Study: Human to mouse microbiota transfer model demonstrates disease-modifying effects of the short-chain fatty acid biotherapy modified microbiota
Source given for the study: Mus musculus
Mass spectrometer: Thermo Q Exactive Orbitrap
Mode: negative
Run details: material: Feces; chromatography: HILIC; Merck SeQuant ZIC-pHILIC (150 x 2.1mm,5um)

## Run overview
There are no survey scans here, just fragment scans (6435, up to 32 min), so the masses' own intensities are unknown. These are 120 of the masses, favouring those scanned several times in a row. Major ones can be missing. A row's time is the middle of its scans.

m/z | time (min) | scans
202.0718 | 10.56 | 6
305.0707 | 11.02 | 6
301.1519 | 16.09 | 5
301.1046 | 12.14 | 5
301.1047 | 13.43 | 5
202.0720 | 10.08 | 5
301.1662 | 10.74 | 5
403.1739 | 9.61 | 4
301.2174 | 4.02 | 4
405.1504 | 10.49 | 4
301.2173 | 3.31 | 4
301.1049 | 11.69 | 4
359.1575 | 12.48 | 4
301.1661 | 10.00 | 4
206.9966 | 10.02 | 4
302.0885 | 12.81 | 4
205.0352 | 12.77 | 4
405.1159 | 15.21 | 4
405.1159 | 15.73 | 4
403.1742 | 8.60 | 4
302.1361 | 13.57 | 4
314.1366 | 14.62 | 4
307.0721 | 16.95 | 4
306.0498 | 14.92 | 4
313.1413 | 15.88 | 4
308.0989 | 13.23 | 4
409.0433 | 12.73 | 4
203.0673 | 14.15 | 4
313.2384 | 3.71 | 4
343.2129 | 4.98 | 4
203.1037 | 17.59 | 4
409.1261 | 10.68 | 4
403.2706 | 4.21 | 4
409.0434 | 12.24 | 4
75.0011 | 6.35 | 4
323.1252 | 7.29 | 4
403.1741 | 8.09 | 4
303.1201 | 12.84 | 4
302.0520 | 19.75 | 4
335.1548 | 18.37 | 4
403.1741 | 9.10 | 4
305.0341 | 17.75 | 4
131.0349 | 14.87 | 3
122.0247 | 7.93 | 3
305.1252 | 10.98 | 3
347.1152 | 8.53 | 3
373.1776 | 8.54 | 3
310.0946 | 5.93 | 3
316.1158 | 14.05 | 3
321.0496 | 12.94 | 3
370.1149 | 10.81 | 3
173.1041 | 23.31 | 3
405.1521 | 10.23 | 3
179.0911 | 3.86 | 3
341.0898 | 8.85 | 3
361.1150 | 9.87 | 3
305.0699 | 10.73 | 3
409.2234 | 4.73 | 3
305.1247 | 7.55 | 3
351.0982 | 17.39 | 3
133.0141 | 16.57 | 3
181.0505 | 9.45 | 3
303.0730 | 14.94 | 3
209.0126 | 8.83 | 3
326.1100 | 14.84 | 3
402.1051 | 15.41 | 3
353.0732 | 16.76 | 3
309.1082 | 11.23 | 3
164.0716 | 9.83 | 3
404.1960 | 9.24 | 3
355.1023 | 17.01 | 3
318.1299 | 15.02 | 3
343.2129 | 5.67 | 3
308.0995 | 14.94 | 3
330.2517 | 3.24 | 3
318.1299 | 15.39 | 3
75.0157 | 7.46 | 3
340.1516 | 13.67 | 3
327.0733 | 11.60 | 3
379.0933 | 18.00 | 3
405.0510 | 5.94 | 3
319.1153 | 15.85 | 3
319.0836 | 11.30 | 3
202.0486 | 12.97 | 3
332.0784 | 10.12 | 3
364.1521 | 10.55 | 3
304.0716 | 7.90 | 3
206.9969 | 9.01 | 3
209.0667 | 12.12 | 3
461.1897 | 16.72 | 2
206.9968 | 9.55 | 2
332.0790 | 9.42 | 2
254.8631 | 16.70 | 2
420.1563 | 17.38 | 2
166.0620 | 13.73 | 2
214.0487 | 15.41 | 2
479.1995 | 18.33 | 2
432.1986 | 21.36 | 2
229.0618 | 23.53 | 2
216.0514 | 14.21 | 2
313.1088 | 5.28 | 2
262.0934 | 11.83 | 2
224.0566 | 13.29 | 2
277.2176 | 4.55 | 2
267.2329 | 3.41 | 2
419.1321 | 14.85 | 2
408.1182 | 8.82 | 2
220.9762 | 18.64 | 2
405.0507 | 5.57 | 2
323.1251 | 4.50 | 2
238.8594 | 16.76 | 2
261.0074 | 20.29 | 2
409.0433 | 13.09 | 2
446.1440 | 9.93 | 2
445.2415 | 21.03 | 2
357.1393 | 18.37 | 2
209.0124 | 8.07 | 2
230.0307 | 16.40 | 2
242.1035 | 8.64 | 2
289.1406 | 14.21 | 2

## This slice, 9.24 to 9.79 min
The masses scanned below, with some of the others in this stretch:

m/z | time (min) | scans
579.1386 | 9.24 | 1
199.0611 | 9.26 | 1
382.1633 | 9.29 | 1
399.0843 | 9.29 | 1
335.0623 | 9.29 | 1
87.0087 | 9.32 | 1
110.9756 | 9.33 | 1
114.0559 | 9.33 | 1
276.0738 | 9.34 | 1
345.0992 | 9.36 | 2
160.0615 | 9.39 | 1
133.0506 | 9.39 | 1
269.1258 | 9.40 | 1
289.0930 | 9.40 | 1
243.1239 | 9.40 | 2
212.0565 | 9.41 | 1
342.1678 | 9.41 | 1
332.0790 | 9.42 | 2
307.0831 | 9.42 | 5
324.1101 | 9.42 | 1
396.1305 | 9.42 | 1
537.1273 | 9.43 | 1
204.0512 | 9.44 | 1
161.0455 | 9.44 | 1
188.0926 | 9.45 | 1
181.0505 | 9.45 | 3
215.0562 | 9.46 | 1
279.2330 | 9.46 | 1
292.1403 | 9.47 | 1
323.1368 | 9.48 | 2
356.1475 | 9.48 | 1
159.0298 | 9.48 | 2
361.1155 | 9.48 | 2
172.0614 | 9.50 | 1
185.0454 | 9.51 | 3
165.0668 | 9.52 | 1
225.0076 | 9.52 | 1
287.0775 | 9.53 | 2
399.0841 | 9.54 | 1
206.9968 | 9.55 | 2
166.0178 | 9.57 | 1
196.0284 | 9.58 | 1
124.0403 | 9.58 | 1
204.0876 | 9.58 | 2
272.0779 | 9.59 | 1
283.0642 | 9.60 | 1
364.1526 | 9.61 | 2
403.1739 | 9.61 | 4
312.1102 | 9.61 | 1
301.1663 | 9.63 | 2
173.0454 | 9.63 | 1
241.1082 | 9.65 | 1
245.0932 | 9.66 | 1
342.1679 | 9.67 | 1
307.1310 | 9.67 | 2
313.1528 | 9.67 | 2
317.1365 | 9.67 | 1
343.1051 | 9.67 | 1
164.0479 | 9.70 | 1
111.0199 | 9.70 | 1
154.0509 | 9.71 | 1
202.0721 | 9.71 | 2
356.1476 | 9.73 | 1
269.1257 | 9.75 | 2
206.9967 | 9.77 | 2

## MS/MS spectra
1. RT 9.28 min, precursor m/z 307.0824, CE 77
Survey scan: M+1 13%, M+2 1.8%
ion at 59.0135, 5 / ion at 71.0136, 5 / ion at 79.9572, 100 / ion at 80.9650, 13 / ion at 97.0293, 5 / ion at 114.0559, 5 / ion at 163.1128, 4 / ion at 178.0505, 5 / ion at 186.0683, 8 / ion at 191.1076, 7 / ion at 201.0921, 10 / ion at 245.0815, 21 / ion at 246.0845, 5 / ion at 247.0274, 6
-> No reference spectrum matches. No confident formula. Fragments with one fitting formula: 114.0559 C5H8NO2-, 97.0293 C5H5O2-, 71.0136 C3H3O2-, 59.0135 C2H3O2-.

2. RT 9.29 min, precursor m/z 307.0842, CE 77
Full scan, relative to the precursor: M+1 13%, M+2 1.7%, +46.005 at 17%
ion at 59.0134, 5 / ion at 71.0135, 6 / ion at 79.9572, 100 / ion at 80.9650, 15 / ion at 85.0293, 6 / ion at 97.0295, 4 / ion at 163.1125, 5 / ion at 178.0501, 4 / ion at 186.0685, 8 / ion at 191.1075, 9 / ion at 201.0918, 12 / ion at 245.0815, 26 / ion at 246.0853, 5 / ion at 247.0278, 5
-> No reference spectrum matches. No confident formula. Fragments with one fitting formula: 163.1125 C11H15O-, 85.0293 C4H5O2-, 71.0135 C3H3O2-, 59.0134 C2H3O2-.

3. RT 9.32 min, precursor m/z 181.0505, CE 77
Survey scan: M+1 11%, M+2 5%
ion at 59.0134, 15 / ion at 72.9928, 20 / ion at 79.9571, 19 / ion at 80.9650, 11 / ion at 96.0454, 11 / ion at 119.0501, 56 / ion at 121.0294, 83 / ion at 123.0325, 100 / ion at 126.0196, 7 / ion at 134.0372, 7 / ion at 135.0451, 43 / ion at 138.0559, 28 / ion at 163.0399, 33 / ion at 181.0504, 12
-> Composition C9H9O4-; not identified further. Another ion of the same compound would help confirm this.
Peaks:
59.0134 C2H3O2-
72.9928 C2HO3-
119.0501 C8H7O-
121.0294 C7H5O2-
135.0451 C8H7O2-
163.0399 C9H7O3-
181.0504 C9H9O4- (precursor)

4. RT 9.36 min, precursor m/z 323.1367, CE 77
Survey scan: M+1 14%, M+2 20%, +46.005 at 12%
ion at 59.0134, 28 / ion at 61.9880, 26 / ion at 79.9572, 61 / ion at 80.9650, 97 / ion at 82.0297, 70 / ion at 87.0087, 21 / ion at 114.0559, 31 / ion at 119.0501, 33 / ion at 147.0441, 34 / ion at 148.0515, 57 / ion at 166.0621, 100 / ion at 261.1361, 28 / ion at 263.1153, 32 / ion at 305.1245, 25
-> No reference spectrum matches. No confident formula. Neutral losses: C2H4O2 to 263.1153. Fragments with one fitting formula: 114.0559 C5H8NO2-, 87.0087 C3H3O3-, 82.0297 C4H4NO-, 59.0134 C2H3O2-.

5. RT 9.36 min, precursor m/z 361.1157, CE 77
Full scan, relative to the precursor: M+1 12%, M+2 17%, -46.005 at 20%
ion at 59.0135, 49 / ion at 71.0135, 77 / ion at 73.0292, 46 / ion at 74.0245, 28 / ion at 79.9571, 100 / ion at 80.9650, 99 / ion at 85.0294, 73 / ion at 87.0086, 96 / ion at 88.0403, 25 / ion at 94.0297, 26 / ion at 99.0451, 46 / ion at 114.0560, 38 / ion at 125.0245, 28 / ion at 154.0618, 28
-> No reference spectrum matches. No confident formula. Fragments with one fitting formula: 154.0618 C6H8N3O2-, 125.0245 C6H5O3-, 114.0560 C5H8NO2-, 99.0451 C5H7O2-, 94.0297 C5H4NO-, 88.0403 C3H6NO2-, 87.0086 C3H3O3-, 85.0294 C4H5O2-, 74.0245 C2H4NO2-, 73.0292 C3H5O2-, 71.0135 C3H3O2-, 59.0135 C2H3O2-. Commonly read as 74.0245 (glycinate), though other structures fit.

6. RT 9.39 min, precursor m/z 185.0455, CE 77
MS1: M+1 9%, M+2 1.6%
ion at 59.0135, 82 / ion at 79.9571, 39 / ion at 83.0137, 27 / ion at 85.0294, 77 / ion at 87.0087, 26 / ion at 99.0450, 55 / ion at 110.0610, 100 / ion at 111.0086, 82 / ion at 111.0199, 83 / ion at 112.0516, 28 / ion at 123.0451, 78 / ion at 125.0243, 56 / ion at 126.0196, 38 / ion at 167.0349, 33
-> Composition C8H9O5-; not identified further.
Peaks:
59.0135 C2H3O2-
83.0137 C4H3O2-
85.0294 C4H5O2-
87.0087 C3H3O3-
99.0450 C5H7O2-
111.0086 C5H3O3-
123.0451 C7H7O2-
125.0243 C6H5O3-
167.0349 C8H7O4-

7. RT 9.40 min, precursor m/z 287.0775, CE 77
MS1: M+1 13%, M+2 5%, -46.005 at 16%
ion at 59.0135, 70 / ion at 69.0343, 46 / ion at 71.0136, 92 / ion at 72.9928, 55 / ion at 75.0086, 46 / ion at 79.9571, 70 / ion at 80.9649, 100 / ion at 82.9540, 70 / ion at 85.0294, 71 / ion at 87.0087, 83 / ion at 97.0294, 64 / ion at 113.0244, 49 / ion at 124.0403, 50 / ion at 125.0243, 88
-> Composition C12H15O8-; not identified further.
Peaks:
59.0135 C2H3O2-
69.0343 C4H5O-
71.0136 C3H3O2-
72.9928 C2HO3-
75.0086 C2H3O3-
85.0294 C4H5O2-
87.0087 C3H3O3-
97.0294 C5H5O2-
113.0244 C5H5O3-
125.0243 C6H5O3-

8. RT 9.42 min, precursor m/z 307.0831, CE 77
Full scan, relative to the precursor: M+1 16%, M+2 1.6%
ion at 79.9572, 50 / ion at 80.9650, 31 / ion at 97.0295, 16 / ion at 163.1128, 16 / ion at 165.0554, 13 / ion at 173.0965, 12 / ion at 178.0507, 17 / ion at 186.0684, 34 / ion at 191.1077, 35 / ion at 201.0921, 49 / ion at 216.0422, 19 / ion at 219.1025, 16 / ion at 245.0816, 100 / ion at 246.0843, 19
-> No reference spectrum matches. No confident formula. Fragments with one fitting formula: 97.0295 C5H5O2-.

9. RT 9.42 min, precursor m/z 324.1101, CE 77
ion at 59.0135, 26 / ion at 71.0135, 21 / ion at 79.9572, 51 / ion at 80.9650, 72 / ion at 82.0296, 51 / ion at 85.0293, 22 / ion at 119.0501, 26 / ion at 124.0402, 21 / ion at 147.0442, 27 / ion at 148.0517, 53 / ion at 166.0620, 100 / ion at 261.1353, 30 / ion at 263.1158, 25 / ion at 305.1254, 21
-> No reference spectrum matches. No confident formula. Fragments with one fitting formula: 124.0402 C6H6NO2-, 85.0293 C4H5O2-, 82.0296 C4H4NO-, 71.0135 C3H3O2-, 59.0135 C2H3O2-. The spectrum may be mixed.

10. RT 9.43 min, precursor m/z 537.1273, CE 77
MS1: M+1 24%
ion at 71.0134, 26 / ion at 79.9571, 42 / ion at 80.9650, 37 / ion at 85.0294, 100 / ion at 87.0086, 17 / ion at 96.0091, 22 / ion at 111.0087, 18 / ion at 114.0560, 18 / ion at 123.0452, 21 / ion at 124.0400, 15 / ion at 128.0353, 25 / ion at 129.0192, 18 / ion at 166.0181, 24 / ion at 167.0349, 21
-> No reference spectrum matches. No confident formula. Fragments with one fitting formula: 129.0192 C5H5O4-, 128.0353 C5H6NO3-, 124.0400 C6H6NO2-, 123.0452 C7H7O2-, 114.0560 C5H8NO2-, 111.0087 C5H3O3-, 96.0091 C4H2NO2-, 87.0086 C3H3O3-, 85.0294 C4H5O2-, 71.0134 C3H3O2-.

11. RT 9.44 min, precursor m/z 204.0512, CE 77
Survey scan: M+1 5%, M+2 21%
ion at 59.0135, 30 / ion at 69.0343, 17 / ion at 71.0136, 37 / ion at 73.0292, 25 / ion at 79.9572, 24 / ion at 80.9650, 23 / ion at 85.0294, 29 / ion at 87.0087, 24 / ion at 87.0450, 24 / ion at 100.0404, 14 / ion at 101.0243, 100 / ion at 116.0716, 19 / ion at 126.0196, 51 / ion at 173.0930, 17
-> Best ion formula, uncertain: C7H10NO6-.
Candidates for C7H11NO6 [M-H]-, with the chance of each:
O=C1NC2OC(C(O)CO)C(O)C2O1 (16%)
O=C1NC2OC(CO)C(O)C(O)C2O1 (14%)
not listed (70%)
Peaks:
59.0135 C2H3O2-
69.0343 C4H5O-
71.0136 C3H3O2-
73.0292 C3H5O2-
85.0294 C4H5O2-
87.0087 C3H3O3-
87.0450 C4H7O2-
100.0404 C4H6NO2-
101.0243 C4H5O3-
116.0716 C5H10NO2-
126.0196 C5H4NO3-

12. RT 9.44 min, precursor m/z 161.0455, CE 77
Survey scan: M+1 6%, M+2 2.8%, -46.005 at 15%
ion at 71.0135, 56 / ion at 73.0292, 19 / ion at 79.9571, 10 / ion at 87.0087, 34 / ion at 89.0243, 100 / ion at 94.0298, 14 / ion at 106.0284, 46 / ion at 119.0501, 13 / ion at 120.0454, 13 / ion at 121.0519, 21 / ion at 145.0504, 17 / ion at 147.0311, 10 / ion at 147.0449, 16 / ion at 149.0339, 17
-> Composition C6H9O5-; not identified further.
Peaks:
71.0135 C3H3O2-
73.0292 C3H5O2-
87.0087 C3H3O3-
89.0243 C3H5O3-

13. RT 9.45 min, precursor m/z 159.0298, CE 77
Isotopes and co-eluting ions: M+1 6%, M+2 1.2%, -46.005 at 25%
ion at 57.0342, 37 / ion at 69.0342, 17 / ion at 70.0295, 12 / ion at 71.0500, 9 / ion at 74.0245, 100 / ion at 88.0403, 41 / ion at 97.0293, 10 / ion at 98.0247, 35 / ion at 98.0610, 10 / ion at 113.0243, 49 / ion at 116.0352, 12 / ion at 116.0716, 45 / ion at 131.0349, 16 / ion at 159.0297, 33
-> Composition C6H7O5-; not identified further. Much of the strong signal is not assigned to this ion.

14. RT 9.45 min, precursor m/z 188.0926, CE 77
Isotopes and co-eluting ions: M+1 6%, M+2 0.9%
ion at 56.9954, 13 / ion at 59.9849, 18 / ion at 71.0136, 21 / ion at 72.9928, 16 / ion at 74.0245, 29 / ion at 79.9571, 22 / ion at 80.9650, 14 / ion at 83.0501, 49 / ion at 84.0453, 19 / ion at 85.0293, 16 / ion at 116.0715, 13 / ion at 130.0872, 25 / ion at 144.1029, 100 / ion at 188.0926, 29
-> Best ion formula, uncertain: C8H14NO4-.
Peaks:
71.0136 C3H3O2-
72.9928 C2HO3-
74.0245 C2H4NO2-
83.0501 C5H7O-
84.0453 C4H6NO-
85.0293 C4H5O2-
116.0715 C5H10NO2-
130.0872 C6H12NO2-
144.1029 C7H14NO2-
188.0926 C8H14NO4- (precursor)

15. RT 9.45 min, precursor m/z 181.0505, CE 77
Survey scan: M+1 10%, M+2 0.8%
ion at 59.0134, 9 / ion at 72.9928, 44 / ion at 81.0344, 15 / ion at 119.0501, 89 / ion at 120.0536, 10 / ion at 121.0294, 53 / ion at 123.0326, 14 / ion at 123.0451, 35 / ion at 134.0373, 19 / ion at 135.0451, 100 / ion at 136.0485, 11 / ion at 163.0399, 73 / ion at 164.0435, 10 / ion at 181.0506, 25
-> Level 3: C9H10O4 | [M-H]- | Hydroxyphenyllactic acid or isomer | O=C(O)C(O)Cc1ccc(O)cc1 Ambiguous: 4-Hydroxyphenyllactic acid (CC(O)(C(=O)O)c1ccc(O)cc1) fits too. Class: Phenylpropanoids and polyketides / Phenylpropanoic acids.
Peaks:
72.9928 C2HO3-
119.0501 C8H7O-
121.0294 C7H5O2-
134.0373 C8H6O2-•
135.0451 C8H7O2-
163.0399 C9H7O3-
181.0506 C9H9O4- (precursor)

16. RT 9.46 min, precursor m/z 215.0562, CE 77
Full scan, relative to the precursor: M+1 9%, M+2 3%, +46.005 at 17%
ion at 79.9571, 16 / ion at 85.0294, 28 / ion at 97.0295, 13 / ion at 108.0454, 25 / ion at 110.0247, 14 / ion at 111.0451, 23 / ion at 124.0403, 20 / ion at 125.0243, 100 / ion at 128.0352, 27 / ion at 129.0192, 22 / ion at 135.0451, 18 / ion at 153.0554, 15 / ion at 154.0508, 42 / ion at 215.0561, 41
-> C9H11O6-; most likely C9H12O6 as [M-H]-. No structure assigned.
Peaks:
85.0294 C4H5O2-
97.0295 C5H5O2-
111.0451 C6H7O2-
125.0243 C6H5O3-
129.0192 C5H5O4-
135.0451 C8H7O2-
153.0554 C8H9O3-
215.0561 C9H11O6- (precursor)

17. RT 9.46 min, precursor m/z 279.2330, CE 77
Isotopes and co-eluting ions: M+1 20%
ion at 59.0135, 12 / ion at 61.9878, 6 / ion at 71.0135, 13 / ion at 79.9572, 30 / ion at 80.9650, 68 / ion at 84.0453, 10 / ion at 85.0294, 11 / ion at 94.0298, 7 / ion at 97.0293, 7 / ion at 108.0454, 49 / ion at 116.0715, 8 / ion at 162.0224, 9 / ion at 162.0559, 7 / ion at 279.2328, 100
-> C18H31O2-; most likely C18H32O2 as [M-H]-. No structure assigned. Much of the strong signal is not assigned to this ion.

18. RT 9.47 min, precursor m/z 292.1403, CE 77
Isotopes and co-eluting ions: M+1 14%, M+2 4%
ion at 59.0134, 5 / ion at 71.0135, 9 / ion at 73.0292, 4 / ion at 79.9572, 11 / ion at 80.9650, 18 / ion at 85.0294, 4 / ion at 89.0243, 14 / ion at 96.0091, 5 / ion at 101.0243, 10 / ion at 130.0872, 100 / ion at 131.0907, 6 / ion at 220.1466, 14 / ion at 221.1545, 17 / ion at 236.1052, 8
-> C12H22NO7-; most likely C12H23NO7 as [M-H]-. No structure assigned.
Peaks:
59.0134 C2H3O2-
71.0135 C3H3O2-
73.0292 C3H5O2-
85.0294 C4H5O2-
89.0243 C3H5O3-
96.0091 C4H2NO2-
101.0243 C4H5O3-
130.0872 C6H12NO2-

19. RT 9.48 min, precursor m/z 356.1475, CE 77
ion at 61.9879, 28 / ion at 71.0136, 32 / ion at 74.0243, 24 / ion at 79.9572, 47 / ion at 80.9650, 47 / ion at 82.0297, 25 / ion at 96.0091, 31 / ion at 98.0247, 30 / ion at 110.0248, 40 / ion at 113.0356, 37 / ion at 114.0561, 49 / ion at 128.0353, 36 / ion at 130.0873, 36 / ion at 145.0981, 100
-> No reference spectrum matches. No confident formula. Fragments with one fitting formula: 145.0981 C6H13N2O2-, 130.0873 C6H12NO2-, 128.0353 C5H6NO3-, 114.0561 C5H8NO2-, 113.0356 C4H5N2O2-, 110.0248 C5H4NO2-, 98.0247 C4H4NO2-, 96.0091 C4H2NO2-, 82.0297 C4H4NO-, 74.0243 C2H4NO2-, 71.0136 C3H3O2-. Commonly read as 74.0243 (glycinate), though other structures fit. The spectrum may be mixed.

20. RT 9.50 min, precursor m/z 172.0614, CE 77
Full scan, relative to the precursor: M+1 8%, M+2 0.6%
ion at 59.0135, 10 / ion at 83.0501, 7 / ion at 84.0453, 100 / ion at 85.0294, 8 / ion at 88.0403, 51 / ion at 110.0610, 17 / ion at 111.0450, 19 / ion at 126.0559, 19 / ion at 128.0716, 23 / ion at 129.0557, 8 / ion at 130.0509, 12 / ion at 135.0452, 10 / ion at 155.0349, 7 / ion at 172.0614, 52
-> Composition C7H10NO4-; not identified further.
Peaks:
59.0135 C2H3O2-
83.0501 C5H7O-
84.0453 C4H6NO-
85.0294 C4H5O2-
88.0403 C3H6NO2-
110.0610 C6H8NO-
111.0450 C6H7O2-
126.0559 C6H8NO2-
128.0716 C6H10NO2-
129.0557 C6H9O3-
130.0509 C5H8NO3-
155.0349 C7H7O4-
172.0614 C7H10NO4- (precursor)

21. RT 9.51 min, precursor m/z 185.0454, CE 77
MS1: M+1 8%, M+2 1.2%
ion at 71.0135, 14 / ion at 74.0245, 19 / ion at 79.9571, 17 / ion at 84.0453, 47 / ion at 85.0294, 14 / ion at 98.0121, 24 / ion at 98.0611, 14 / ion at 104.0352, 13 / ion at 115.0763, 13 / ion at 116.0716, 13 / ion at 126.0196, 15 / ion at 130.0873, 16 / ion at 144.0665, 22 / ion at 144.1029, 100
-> Best ion formula, uncertain: C8H9O5-. Much of the strong signal is not assigned to this ion.

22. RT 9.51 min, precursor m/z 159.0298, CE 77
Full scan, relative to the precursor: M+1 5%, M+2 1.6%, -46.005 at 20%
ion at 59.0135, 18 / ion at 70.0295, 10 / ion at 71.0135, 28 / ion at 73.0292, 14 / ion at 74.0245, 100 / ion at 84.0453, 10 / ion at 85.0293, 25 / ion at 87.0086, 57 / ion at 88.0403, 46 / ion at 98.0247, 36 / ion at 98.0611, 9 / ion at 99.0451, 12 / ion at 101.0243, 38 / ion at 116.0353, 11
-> Composition C6H7O5-; not identified further. Much of the strong signal is not assigned to this ion.

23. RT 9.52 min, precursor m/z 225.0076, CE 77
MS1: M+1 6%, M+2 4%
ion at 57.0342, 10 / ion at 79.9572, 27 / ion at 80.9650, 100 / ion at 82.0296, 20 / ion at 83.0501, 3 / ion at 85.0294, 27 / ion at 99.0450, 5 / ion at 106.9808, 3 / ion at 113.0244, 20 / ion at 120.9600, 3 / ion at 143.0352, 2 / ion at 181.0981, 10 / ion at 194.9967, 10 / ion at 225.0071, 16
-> Composition C6H9O7S-; not identified further.
Peaks:
57.0342 C3H5O-
80.9650 HO3S-
85.0294 C4H5O2-
99.0450 C5H7O2-
113.0244 C5H5O3-
194.9967 C5H7O6S-
225.0071 C6H9O7S- (precursor)

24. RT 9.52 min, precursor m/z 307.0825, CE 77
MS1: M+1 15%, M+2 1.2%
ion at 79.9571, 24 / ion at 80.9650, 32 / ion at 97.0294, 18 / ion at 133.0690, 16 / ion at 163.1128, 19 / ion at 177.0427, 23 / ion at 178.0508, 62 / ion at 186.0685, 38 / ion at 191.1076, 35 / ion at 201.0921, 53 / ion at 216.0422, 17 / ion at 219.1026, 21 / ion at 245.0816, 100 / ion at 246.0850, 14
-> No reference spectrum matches. No confident formula. Fragments with one fitting formula: 97.0294 C5H5O2-.

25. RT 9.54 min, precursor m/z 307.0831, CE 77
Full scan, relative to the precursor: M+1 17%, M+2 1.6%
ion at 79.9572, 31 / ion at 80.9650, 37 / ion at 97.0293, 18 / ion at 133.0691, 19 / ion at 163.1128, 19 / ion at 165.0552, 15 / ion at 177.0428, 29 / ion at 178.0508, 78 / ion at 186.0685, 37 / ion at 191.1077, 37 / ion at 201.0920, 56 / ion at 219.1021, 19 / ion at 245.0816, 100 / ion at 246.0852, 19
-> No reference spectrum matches. No confident formula. Fragments with one fitting formula: 97.0293 C5H5O2-.

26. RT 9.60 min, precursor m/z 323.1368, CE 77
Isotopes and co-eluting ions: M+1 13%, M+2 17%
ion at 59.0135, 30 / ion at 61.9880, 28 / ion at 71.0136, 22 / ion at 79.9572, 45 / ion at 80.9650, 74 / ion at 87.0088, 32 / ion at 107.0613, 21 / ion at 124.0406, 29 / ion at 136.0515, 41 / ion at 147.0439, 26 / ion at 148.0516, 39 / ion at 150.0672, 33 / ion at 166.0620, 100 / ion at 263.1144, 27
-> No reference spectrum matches. No confident formula. Neutral losses: C2H4O2 to 263.1144. Fragments with one fitting formula: 124.0406 C6H6NO2-, 107.0613 C6H7N2-, 87.0088 C3H3O3-, 71.0136 C3H3O2-, 59.0135 C2H3O2-.

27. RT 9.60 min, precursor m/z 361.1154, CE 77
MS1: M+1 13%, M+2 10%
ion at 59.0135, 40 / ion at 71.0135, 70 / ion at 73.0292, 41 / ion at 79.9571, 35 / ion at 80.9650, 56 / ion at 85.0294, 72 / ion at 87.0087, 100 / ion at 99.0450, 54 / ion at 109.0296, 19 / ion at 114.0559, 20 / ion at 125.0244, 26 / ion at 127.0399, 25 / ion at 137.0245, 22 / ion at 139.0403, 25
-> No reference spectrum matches. Formula candidates: C16H17N4O6-, score 0.53. If C16H17N4O6-: assigned ions: 139.0403 C7H7O3-, 137.0245 C7H5O3-, 127.0399 C6H7O3-, 125.0244 C6H5O3-, 114.0559 C5H8NO2-, 109.0296 C6H5O2-, 99.0450 C5H7O2-, 87.0087 C3H3O3-, 85.0294 C4H5O2-, 73.0292 C3H5O2-, 71.0135 C3H3O2-, 59.0135 C2H3O2-.

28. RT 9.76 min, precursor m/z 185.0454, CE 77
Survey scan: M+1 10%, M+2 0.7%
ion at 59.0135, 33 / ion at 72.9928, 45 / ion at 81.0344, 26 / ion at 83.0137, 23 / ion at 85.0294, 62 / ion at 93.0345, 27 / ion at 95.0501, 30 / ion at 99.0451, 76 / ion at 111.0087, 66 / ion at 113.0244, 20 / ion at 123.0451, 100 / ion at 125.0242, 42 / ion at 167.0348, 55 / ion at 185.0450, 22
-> Composition C8H9O5-; not identified further.
Peaks:
59.0135 C2H3O2-
72.9928 C2HO3-
81.0344 C5H5O-
83.0137 C4H3O2-
85.0294 C4H5O2-
93.0345 C6H5O-
95.0501 C6H7O-
99.0451 C5H7O2-
111.0087 C5H3O3-
113.0244 C5H5O3-
123.0451 C7H7O2-
125.0242 C6H5O3-
167.0348 C8H7O4-
185.0450 C8H9O5- (precursor)

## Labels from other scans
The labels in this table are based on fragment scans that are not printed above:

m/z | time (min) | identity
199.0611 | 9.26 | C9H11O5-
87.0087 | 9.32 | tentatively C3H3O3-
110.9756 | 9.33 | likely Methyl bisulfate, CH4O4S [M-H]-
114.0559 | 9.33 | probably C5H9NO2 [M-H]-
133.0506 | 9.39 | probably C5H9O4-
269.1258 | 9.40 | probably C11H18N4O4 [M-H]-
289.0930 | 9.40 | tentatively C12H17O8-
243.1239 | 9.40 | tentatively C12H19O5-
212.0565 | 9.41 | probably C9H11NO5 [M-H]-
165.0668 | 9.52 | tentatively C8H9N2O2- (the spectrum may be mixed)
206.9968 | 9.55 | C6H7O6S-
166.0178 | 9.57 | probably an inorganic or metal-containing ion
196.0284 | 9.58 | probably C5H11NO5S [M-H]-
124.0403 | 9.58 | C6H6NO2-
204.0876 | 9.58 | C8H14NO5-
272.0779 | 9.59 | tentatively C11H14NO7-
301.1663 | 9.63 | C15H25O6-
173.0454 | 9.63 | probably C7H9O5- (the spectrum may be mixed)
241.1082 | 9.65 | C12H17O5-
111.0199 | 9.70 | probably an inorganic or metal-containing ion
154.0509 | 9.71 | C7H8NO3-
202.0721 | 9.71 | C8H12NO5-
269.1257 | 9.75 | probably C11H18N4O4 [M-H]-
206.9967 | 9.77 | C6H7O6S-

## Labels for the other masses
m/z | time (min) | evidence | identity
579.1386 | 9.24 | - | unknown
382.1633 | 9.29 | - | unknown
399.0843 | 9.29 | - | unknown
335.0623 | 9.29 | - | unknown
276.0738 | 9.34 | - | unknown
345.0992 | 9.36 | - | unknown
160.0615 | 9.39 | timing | probably [M+HCOO]- of the molecule that gives 114.0559 (C5H9NO2)
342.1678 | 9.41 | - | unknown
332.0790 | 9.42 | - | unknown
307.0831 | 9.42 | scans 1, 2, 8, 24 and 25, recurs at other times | unknown (perhaps background, or a peak's tail)
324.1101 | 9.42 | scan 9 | unknown
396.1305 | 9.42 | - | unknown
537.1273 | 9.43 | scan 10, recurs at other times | unknown (perhaps background, or a peak's tail)
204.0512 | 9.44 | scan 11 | tentatively C7H10NO6-
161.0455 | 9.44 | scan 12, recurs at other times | C6H9O5- (perhaps background, or a peak's tail)
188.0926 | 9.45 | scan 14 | tentatively C8H14NO4-
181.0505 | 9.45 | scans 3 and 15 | tentatively Hydroxyphenyllactic acid or an isomer, C9H10O4 [M-H]-
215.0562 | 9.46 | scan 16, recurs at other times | probably C9H12O6 [M-H]- (perhaps background, or a peak's tail)
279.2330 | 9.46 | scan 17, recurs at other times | probably C18H32O2 [M-H]- (the spectrum may be mixed) (perhaps background, or a peak's tail)
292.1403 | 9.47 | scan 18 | probably C12H23NO7 [M-H]-
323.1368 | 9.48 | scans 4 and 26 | unknown
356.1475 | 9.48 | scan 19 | unknown
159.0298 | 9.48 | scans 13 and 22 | probably C6H7O5- (the spectrum may be mixed)
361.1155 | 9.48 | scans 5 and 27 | unknown
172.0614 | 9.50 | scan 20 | C7H10NO4-
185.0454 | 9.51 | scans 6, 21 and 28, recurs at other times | C8H9O5- (perhaps background, or a peak's tail)
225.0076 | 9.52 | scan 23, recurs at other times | C6H9O7S- (perhaps background, or a peak's tail)
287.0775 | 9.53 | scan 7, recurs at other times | C12H15O8- (perhaps background, or a peak's tail)
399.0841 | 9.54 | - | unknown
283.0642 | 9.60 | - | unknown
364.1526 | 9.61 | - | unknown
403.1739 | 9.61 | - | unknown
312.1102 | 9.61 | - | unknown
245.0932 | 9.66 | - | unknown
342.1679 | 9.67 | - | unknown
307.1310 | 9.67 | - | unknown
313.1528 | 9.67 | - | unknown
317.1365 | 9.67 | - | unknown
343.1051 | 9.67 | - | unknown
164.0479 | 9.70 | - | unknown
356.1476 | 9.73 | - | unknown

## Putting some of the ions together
- At 9.33 min, 2 masses probably come from one molecule, C5H9NO2: 114.0559 [M-H]- and 160.0615 [M+HCOO]-.